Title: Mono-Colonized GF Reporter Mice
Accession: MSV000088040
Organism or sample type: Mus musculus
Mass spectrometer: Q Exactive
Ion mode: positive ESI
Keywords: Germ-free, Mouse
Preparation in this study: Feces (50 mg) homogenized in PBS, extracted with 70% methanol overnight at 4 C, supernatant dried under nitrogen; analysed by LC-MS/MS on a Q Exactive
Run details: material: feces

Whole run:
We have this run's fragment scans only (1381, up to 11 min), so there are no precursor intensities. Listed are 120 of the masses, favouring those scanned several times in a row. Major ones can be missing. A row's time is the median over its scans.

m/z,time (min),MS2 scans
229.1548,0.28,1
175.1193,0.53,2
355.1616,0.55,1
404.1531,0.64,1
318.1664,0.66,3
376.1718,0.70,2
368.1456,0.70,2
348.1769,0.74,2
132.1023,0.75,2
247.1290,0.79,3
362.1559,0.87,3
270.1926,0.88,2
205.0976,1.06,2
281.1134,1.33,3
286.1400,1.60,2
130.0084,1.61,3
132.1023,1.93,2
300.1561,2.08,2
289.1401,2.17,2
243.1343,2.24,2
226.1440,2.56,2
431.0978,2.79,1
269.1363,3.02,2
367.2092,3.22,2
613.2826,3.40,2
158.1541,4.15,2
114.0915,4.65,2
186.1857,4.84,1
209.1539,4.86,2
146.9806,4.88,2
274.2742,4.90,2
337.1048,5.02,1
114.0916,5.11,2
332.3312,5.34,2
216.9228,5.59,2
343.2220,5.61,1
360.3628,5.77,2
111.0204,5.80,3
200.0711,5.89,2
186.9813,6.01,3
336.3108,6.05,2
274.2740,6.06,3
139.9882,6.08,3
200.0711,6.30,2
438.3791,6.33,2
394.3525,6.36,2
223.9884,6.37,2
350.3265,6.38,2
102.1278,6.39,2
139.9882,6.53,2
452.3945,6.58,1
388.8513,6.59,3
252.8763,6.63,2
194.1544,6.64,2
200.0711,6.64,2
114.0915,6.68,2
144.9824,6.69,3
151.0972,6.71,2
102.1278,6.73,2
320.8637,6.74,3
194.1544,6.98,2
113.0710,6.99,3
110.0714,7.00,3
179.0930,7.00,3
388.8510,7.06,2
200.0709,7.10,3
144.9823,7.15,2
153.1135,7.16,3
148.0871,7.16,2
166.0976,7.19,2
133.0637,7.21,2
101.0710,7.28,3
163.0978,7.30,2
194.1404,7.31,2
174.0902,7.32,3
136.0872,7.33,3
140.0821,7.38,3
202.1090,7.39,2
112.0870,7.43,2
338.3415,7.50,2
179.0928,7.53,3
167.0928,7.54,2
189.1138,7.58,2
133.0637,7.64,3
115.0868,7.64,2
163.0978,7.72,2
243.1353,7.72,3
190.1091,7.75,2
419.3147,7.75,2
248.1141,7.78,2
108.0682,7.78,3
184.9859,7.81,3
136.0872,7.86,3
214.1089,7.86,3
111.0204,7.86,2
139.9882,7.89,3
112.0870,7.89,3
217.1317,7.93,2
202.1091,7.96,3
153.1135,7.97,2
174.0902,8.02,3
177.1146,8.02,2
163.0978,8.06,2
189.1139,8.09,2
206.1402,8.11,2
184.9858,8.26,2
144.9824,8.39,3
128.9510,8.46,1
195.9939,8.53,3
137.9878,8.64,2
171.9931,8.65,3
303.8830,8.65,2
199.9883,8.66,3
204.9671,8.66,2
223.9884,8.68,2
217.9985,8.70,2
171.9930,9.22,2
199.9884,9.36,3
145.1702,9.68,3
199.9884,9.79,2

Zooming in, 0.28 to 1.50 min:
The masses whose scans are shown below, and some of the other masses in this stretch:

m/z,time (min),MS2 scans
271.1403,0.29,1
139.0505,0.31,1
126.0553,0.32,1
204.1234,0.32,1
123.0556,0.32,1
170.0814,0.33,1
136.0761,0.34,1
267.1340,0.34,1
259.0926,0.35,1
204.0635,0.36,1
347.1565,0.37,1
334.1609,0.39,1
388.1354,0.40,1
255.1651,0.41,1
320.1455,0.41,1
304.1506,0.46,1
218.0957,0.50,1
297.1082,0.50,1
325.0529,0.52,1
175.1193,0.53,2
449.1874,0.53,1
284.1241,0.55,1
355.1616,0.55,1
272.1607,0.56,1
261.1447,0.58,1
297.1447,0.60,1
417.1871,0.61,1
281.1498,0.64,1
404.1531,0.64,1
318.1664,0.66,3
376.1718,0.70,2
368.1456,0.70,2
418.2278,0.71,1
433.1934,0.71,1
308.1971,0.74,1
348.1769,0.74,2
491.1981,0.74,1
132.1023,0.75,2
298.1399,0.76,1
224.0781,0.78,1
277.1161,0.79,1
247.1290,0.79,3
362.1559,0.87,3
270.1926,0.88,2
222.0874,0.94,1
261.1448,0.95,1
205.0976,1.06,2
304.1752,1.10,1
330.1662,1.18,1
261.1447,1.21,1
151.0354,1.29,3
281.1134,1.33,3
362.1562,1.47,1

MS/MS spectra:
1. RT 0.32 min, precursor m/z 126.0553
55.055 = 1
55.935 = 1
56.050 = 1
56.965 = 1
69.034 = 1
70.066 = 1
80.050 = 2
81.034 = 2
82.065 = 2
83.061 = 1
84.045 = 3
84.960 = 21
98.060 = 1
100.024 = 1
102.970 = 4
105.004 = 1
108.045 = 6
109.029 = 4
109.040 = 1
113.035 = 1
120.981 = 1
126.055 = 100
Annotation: Composition C6H8NO2+; not identified further.

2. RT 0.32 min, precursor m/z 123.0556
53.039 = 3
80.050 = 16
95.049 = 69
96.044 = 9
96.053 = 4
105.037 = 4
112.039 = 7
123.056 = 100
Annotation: Composition C6H7N2O+; not identified further.

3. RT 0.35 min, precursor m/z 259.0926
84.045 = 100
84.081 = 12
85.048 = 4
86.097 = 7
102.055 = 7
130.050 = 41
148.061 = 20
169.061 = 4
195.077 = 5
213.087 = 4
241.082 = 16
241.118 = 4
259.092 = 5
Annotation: [M+H-H2O]+ of C10H16N2O7; a weak lead is Glu-glu, NC(CCC(=O)O)C(=O)NC(CCC(=O)O)C(=O)O or something close to it. Confidence 0.52.
Peaks: 259.092 C10H15N2O6+ precursor | 241.082 C10H13N2O5+ loss of H2O | 195.077 C9H11N2O3+ loss of CH2O2 + H2O | 148.061 C5H10NO4+ | 130.050 C5H8NO3+ | 102.055 C4H8NO2+ | 86.097 C5H12N+ | 84.081 C5H10N+ | 84.045 C4H6NO+

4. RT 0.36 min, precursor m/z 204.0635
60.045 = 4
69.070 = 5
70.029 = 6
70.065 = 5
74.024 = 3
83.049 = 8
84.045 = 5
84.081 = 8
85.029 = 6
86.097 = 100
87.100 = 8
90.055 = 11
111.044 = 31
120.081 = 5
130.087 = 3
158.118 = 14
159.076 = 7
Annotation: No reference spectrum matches. Formula: undetermined. Low-mass fragments fit 90.055 C3H8NO2+, 85.029 C4H5O2+, 84.081 C5H10N+, 84.045 C4H6NO+, 70.029 C3H4NO+.

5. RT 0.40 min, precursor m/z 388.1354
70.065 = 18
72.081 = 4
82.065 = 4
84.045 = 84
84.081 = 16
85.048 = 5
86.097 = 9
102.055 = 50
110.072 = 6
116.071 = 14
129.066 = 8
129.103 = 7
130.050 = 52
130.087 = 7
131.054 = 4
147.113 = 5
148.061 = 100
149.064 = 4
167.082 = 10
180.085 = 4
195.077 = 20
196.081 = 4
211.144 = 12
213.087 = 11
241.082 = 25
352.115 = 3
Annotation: Best ion formula, uncertain: C15H22N3O9+. Confidence 0.69.
Possible structures for C15H21N3O9 [M+H]+ (probability): O=C(O)CCC(NC(=O)C(CCC(=O)O)NC(=O)C1CCC(=O)N1)C(=O)O (in silico), p=11% | other, p=89%
Peaks: 241.082 C10H13N2O5+ | 213.087 C9H13N2O4+ | 211.144 C11H19N2O2+ | 195.077 C9H11N2O3+ | 167.082 C8H11N2O2+ | 148.061 C5H10NO4+ | 147.113 C6H15N2O2+ | 130.087 C6H12NO2+ | 130.050 C5H8NO3+ | 129.103 C6H13N2O+ | 129.066 C5H9N2O2+ | 116.071 C5H10NO2+ | 110.072 C5H8N3+ | 102.055 C4H8NO2+ | 86.097 C5H12N+ | 84.081 C5H10N+ | 84.045 C4H6NO+ | 72.081 C4H10N+ | 70.065 C4H8N+

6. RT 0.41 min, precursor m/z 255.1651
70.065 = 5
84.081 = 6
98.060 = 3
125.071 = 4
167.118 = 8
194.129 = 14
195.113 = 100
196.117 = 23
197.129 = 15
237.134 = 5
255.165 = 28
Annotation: Best ion formula, uncertain: C11H20N5O2+. The selected precursor is its M+1 isotope peak. Confidence 0.68.

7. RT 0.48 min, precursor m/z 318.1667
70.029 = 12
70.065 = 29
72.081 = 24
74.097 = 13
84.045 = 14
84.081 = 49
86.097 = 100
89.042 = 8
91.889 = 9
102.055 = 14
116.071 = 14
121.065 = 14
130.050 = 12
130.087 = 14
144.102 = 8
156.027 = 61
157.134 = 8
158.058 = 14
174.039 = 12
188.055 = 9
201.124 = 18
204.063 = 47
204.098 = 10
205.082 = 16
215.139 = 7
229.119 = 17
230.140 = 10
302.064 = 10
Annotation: Likely formula C13H23N3O6 ([M+H]+, ion C13H24N3O6+). Confidence 0.80.
Possible structures for C13H23N3O6 [M+H]+ (probability): Leu-Asp-Ala, CC(C)CC(N)C(=O)NC(CC(=O)O)C(=O)NC(C)C(=O)O, p=21% | Ile-Asp-Ala, CCC(C)C(N)C(=O)NC(CC(=O)O)C(=O)NC(C)C(=O)O, p=10% | Leu-Gly-Glu, CC(C)CC(N)C(=O)NCC(=O)NC(CCC(=O)O)C(=O)O, p=7% | Ile-Gly-Glu, CCC(C)C(N)C(=O)NCC(=O)NC(CCC(=O)O)C(=O)O, p=6% | Leu-Glu-Gly, CC(C)CC(N)C(=O)NC(CCC(=O)O)C(=O)NCC(=O)O, p=4% | other, p=52%
Peaks: 230.140 C11H20NO4+ loss of C2H4N2O2 | 229.119 C10H17N2O4+ loss of C3H7NO2 | 215.139 C10H19N2O3+ | 205.082 C7H13N2O5+ | 204.098 C7H14N3O4+ | 201.124 C9H17N2O3+ | 188.055 C7H10NO5+ | 174.039 C6H8NO5+ | 157.134 C8H17N2O+ | 144.102 C7H14NO2+ | 130.087 C6H12NO2+ | 130.050 C5H8NO3+ | 121.065 C8H9O+ | 116.071 C5H10NO2+ | 102.055 C4H8NO2+ | 86.097 C5H12N+ | 84.081 C5H10N+ | 84.045 C4H6NO+ | 74.097 C4H12N+ | 72.081 C4H10N+ | 70.065 C4H8N+ | 70.029 C3H4NO+

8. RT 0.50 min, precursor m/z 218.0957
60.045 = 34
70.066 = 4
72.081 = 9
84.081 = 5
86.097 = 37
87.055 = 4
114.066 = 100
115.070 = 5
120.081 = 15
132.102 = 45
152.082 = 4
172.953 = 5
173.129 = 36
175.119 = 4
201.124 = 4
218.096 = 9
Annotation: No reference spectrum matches. Tentative formulas, best first: C8H16N3O2S+ 0.72. The first would be C8H15N3O2S as [M+H]+. Under C8H16N3O2S+: assigned ions: 132.102 C6H14NO2+, 120.081 C8H10N+, 114.066 C4H8N3O+, 87.055 C3H7N2O+, 86.097 C5H12N+, 84.081 C5H10N+, 72.081 C4H10N+, 70.066 C4H8N+, 60.045 C2H6NO+.

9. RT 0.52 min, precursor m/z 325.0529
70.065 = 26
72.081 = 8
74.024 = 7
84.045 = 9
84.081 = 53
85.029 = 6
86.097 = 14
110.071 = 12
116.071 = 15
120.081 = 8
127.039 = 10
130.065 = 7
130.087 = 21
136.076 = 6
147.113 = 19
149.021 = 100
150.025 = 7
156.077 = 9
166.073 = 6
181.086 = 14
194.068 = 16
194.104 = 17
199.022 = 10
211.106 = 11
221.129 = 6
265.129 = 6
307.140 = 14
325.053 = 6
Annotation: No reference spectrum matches. Tentative formulas, best first: C10H17N2O6S2+ 0.26. Losses from the precursor: C6H8O6 to 149.021. Low-mass fragments fit 120.081 C8H10N+, 116.071 C5H10NO2+, 86.097 C5H12N+, 85.029 C4H5O2+, 84.081 C5H10N+, 84.045 C4H6NO+, 74.024 C2H4NO2+, 72.081 C4H10N+, 70.065 C4H8N+. Often a marker: 84.081 (lysine or pipecolate immonium), 70.065 (proline immonium); isomers are possible.

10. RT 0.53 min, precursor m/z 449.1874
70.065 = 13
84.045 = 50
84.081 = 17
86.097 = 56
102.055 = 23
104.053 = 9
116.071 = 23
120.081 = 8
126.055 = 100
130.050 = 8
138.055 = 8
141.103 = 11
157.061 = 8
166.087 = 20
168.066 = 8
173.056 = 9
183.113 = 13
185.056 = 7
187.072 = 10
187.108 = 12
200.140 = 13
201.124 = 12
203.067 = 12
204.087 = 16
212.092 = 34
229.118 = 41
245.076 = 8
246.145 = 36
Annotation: Likely formula C17H28N4O10 ([M+H]+, ion C17H29N4O10+). Confidence 0.78.
Peaks: 246.145 C10H20N3O4+ | 245.076 C9H13N2O6+ | 229.118 C10H17N2O4+ | 212.092 C10H14NO4+ | 204.087 C8H14NO5+ | 203.067 C7H11N2O5+ | 201.124 C9H17N2O3+ | 200.140 C9H18N3O2+ | 187.108 C8H15N2O3+ | 187.072 C7H11N2O4+ | 185.056 C7H9N2O4+ | 183.113 C9H15N2O2+ | 173.056 C6H9N2O4+ | 168.066 C8H10NO3+ | 166.087 C9H12NO2+ | 157.061 C6H9N2O3+ | 141.103 C7H13N2O+ | 138.055 C7H8NO2+ | 130.050 C5H8NO3+ | 126.055 C6H8NO2+ | 120.081 C8H10N+ | 116.071 C5H10NO2+ | 102.055 C4H8NO2+ | 86.097 C5H12N+ | 84.081 C5H10N+ | 84.045 C4H6NO+ | 70.065 C4H8N+

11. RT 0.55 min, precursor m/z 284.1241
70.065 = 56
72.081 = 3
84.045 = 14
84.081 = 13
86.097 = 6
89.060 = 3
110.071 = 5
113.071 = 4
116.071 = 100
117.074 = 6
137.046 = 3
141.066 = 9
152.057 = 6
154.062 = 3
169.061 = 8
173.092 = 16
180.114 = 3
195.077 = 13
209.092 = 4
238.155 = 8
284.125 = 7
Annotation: [M+H]+ of C12H17N3O5; a weak lead is O=C1CCC(C(=O)NCC(=O)N2CCCC2C(=O)O)N1 or something close to it. Confidence 0.63.
Peaks: 284.125 C12H18N3O5+ precursor | 195.077 C9H11N2O3+ loss of C3H7NO2 | 173.092 C7H13N2O3+ | 169.061 C7H9N2O3+ | 141.066 C6H9N2O2+ | 116.071 C5H10NO2+ | 113.071 C5H9N2O+ | 110.071 C5H8N3+ | 86.097 C5H12N+ | 84.081 C5H10N+ | 84.045 C4H6NO+ | 70.065 C4H8N+

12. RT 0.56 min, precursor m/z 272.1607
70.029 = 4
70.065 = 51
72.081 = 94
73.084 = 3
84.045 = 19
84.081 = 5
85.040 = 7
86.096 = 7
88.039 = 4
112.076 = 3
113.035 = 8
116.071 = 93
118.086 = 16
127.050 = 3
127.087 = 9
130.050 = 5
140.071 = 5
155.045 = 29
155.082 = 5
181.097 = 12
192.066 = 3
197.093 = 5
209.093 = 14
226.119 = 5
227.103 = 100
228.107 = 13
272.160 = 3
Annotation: Best ion formula, uncertain: C12H22N3O4+. Confidence 0.59.
Peaks: 272.160 C12H22N3O4+ precursor | 227.103 C10H15N2O4+ loss of C2H7N | 226.119 C10H16N3O3+ loss of C2H6O | 209.093 C10H13N2O3+ | 197.093 C9H13N2O3+ loss of C3H9NO | 181.097 C9H13N2O2+ loss of C3H9NO2 | 155.082 C7H11N2O2+ | 155.045 C6H7N2O3+ | 140.071 C7H10NO2+ | 130.050 C5H8NO3+ | 127.087 C6H11N2O+ | 118.086 C5H12NO2+ | 116.071 C5H10NO2+ | 113.035 C4H5N2O2+ | 86.096 C5H12N+ | 85.040 C3H5N2O+ | 84.081 C5H10N+ | 84.045 C4H6NO+ | 72.081 C4H10N+ | 70.065 C4H8N+

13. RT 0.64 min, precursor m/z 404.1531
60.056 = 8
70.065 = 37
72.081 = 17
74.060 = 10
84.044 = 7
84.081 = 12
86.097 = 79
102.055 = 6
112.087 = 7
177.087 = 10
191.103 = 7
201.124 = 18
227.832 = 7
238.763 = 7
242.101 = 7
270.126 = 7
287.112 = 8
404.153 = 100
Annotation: [M+Na]+ of C15H27NO10; a weak lead is CC(C)(COC1OC(CO)C(O)C(O)C1O)C(O)C(=O)NCCC(=O)O or something close to it. Confidence 0.56. Class: Fatty Acyls. This ion alone may not settle the call.
Peaks: 404.153 C15H27NNaO10+ precursor | 242.101 C9H17NNaO5+ | 102.055 C4H8NO2+ | 86.097 C5H12N+ | 84.081 C5H10N+ | 84.044 C4H6NO+ | 74.060 C3H8NO+ | 72.081 C4H10N+ | 70.065 C4H8N+

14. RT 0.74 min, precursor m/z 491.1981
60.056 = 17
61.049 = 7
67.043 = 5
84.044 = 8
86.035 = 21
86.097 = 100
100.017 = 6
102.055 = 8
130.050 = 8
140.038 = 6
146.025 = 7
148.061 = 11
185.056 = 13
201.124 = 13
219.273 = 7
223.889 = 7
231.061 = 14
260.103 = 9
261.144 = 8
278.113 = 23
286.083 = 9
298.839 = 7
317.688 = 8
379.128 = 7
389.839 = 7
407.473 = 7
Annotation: Likely formula C19H30N4O11 ([M+H]+, ion C19H31N4O11+). Confidence 0.70.
Possible structures for C19H30N4O11 [M+H]+ (probability): CC(C)CC(NC(=O)C(CC(=O)O)NC(=O)C(N)CC(=O)O)C(=O)NC(CCC(=O)O)C(=O)O (in silico), p=14% | other, p=86%
Peaks: 278.113 C13H16N3O4+ | 261.144 C11H21N2O5+ | 260.103 C13H14N3O3+ | 231.061 C8H11N2O6+ | 201.124 C9H17N2O3+ | 185.056 C7H9N2O4+ | 148.061 C5H10NO4+ | 130.050 C5H8NO3+ | 102.055 C4H8NO2+ | 86.097 C5H12N+ | 84.044 C4H6NO+

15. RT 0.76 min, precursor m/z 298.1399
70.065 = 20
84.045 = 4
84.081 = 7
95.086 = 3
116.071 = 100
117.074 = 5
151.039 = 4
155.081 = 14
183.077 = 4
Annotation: Likely formula C13H19N3O5 ([M+H]+, ion C13H20N3O5+). Confidence 0.84.
Possible structures for C13H19N3O5 [M+H]+ (probability): CC(NC(=O)C1CCC(=O)N1)C(=O)N1CCCC1C(=O)O (in silico), p=22% | other, p=78%
Peaks: 183.077 C8H11N2O3+ | 155.081 C7H11N2O2+ | 151.039 C8H7O3+ | 116.071 C5H10NO2+ | 84.081 C5H10N+ | 84.045 C4H6NO+ | 70.065 C4H8N+

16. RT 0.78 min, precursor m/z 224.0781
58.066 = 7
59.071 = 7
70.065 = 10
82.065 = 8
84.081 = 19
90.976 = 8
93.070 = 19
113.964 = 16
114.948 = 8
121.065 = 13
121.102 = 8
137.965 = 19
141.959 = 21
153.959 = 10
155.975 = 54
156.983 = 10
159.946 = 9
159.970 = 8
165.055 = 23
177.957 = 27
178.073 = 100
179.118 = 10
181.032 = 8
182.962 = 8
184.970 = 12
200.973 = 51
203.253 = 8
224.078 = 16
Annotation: Best ion formula, uncertain: C8H10N5O3+. The call may need more than this one scan.

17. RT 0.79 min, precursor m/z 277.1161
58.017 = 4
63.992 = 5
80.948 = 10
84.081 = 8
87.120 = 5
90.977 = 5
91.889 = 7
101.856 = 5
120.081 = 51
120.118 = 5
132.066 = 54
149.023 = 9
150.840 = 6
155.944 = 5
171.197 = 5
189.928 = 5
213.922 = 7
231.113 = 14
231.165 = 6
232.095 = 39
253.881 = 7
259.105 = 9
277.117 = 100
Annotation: Best ion formula, uncertain: C12H18N2NaO4+. This scan alone may not settle the call. Confidence 0.85.
Peaks: 277.117 C12H18N2NaO4+ precursor | 259.105 C12H16N2NaO3+ loss of H2O | 232.095 C11H15NNaO3+ loss of CH3NO | 149.023 C8H5O3+ | 132.066 C5H10NO3+ | 120.081 C8H10N+ | 84.081 C5H10N+

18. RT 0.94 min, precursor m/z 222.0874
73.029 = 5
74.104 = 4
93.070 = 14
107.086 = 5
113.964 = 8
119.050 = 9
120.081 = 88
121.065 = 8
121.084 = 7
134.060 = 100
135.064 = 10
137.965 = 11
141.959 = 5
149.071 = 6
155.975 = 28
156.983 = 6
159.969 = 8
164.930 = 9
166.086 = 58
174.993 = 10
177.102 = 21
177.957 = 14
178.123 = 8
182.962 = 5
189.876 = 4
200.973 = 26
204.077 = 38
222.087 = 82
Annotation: Best ion formula, uncertain: C10H12N3O3+. Confidence 0.57.
Peaks: 222.087 C10H12N3O3+ precursor | 204.077 C10H10N3O2+ loss of H2O | 166.086 C9H12NO2+ loss of CN2O | 149.071 C8H9N2O+ loss of C2H3NO2 | 134.060 C8H8NO+ loss of C2H4N2O2 | 121.065 C8H9O+ | 120.081 C8H10N+ | 119.050 C8H7O+ | 107.086 C8H11+ | 93.070 C7H9+ | 73.029 C3H5O2+

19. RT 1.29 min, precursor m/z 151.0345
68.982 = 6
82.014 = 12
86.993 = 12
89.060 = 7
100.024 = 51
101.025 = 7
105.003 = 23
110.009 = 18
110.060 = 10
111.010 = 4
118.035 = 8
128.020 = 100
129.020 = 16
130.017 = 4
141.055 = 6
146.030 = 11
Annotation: Probably not a sample metabolite as such: magnesium adduct ion, MgC5H7N2O2+. Confidence 0.79.

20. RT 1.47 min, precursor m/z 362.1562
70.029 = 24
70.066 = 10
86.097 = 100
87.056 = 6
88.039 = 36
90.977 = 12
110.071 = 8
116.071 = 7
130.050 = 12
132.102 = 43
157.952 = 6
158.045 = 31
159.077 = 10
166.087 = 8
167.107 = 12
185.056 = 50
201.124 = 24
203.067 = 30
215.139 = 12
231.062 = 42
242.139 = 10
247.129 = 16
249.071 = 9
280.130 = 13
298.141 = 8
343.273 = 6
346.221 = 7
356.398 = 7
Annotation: Likely formula C14H23N3O8 ([M+H]+, ion C14H24N3O8+). Confidence 0.95. Class: Polypeptides.
Possible structures for C14H23N3O8 [M+H]+ (probability): Asp-Asp-Ile, CCC(C)C(NC(=O)C(CC(=O)O)NC(=O)C(N)CC(=O)O)C(=O)O, p=15% | Asp-Asp-Leu, CC(C)CC(NC(=O)C(CC(=O)O)NC(=O)C(N)CC(=O)O)C(=O)O, p=14% | other, p=71%
Peaks: 298.141 C13H20N3O5+ loss of CH2O2 + H2O | 280.130 C13H18N3O4+ | 249.071 C8H13N2O7+ | 247.129 C10H19N2O5+ | 242.139 C12H20NO4+ | 231.062 C8H11N2O6+ | 215.139 C10H19N2O3+ | 203.067 C7H11N2O5+ | 201.124 C9H17N2O3+ | 185.056 C7H9N2O4+ | 167.107 C10H15O2+ | 166.087 C9H12NO2+ | 159.077 C6H11N2O3+ | 158.045 C6H8NO4+ | 132.102 C6H14NO2+ | 130.050 C5H8NO3+ | 116.071 C5H10NO2+ | 110.071 C5H8N3+ | 88.039 C3H6NO2+ | 87.056 C3H7N2O+ | 86.097 C5H12N+ | 70.066 C4H8N+ | 70.029 C3H4NO+

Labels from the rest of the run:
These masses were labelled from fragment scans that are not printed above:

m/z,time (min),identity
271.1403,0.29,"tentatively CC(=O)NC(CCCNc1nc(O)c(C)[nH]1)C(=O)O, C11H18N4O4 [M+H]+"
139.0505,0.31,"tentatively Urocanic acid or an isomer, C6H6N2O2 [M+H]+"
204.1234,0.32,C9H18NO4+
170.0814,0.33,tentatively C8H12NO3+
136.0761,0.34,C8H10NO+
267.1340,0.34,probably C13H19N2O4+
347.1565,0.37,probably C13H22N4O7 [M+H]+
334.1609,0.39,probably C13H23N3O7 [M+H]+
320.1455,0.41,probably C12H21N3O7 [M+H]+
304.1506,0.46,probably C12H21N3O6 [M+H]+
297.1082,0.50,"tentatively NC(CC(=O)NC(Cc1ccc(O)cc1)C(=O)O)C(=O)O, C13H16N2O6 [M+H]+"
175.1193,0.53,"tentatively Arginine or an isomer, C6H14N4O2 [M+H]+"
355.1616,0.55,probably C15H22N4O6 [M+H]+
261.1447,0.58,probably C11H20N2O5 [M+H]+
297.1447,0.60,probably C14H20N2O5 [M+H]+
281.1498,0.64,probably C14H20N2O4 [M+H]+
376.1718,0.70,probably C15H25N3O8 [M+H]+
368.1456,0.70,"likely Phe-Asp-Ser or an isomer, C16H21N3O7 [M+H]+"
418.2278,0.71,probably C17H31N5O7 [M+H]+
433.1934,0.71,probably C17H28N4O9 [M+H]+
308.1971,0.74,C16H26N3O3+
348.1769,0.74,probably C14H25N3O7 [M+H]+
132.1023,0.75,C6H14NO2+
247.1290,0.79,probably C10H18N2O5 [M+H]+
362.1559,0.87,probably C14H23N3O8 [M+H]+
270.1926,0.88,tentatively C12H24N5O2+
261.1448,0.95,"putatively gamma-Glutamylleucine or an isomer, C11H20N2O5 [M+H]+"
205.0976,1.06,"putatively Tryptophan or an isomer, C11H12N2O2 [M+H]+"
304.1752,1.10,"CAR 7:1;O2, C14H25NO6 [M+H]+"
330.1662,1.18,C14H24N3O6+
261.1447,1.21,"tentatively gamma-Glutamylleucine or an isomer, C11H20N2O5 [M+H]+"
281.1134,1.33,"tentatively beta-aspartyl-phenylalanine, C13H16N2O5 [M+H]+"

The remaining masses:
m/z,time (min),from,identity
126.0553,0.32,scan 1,probably C6H8NO2+
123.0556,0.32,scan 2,probably C6H7N2O+
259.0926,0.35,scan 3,"tentatively Glu-glu or an isomer, C10H16N2O7 [M+H-H2O]+"
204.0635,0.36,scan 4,unassigned
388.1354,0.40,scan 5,tentatively C15H22N3O9+
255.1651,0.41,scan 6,perhaps an isotope peak of C11H20N5O2+
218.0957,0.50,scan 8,unassigned
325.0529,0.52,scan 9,unassigned
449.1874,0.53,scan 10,probably C17H28N4O10 [M+H]+
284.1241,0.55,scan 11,"tentatively O=C1CCC(C(=O)NCC(=O)N2CCCC2C(=O)O)N1 or an isomer, C12H17N3O5 [M+H]+"
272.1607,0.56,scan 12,tentatively C12H22N3O4+
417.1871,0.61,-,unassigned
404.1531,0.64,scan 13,"tentatively CC(C)(COC1OC(CO)C(O)C(O)C1O)C(O)C(=O)NCCC(=O)O or an isomer, C15H27NO10 [M+Na]+"
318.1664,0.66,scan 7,probably C13H23N3O6 [M+H]+
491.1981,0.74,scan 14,probably C19H30N4O11 [M+H]+
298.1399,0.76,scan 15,probably C13H19N3O5 [M+H]+
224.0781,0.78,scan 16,tentatively C8H10N5O3+
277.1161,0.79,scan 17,tentatively C12H18N2NaO4+
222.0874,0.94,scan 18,tentatively C10H12N3O3+
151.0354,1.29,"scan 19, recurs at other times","probably a magnesium adduct ion (perhaps background, or a peak's tail)"
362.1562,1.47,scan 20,probably C14H23N3O8 [M+H]+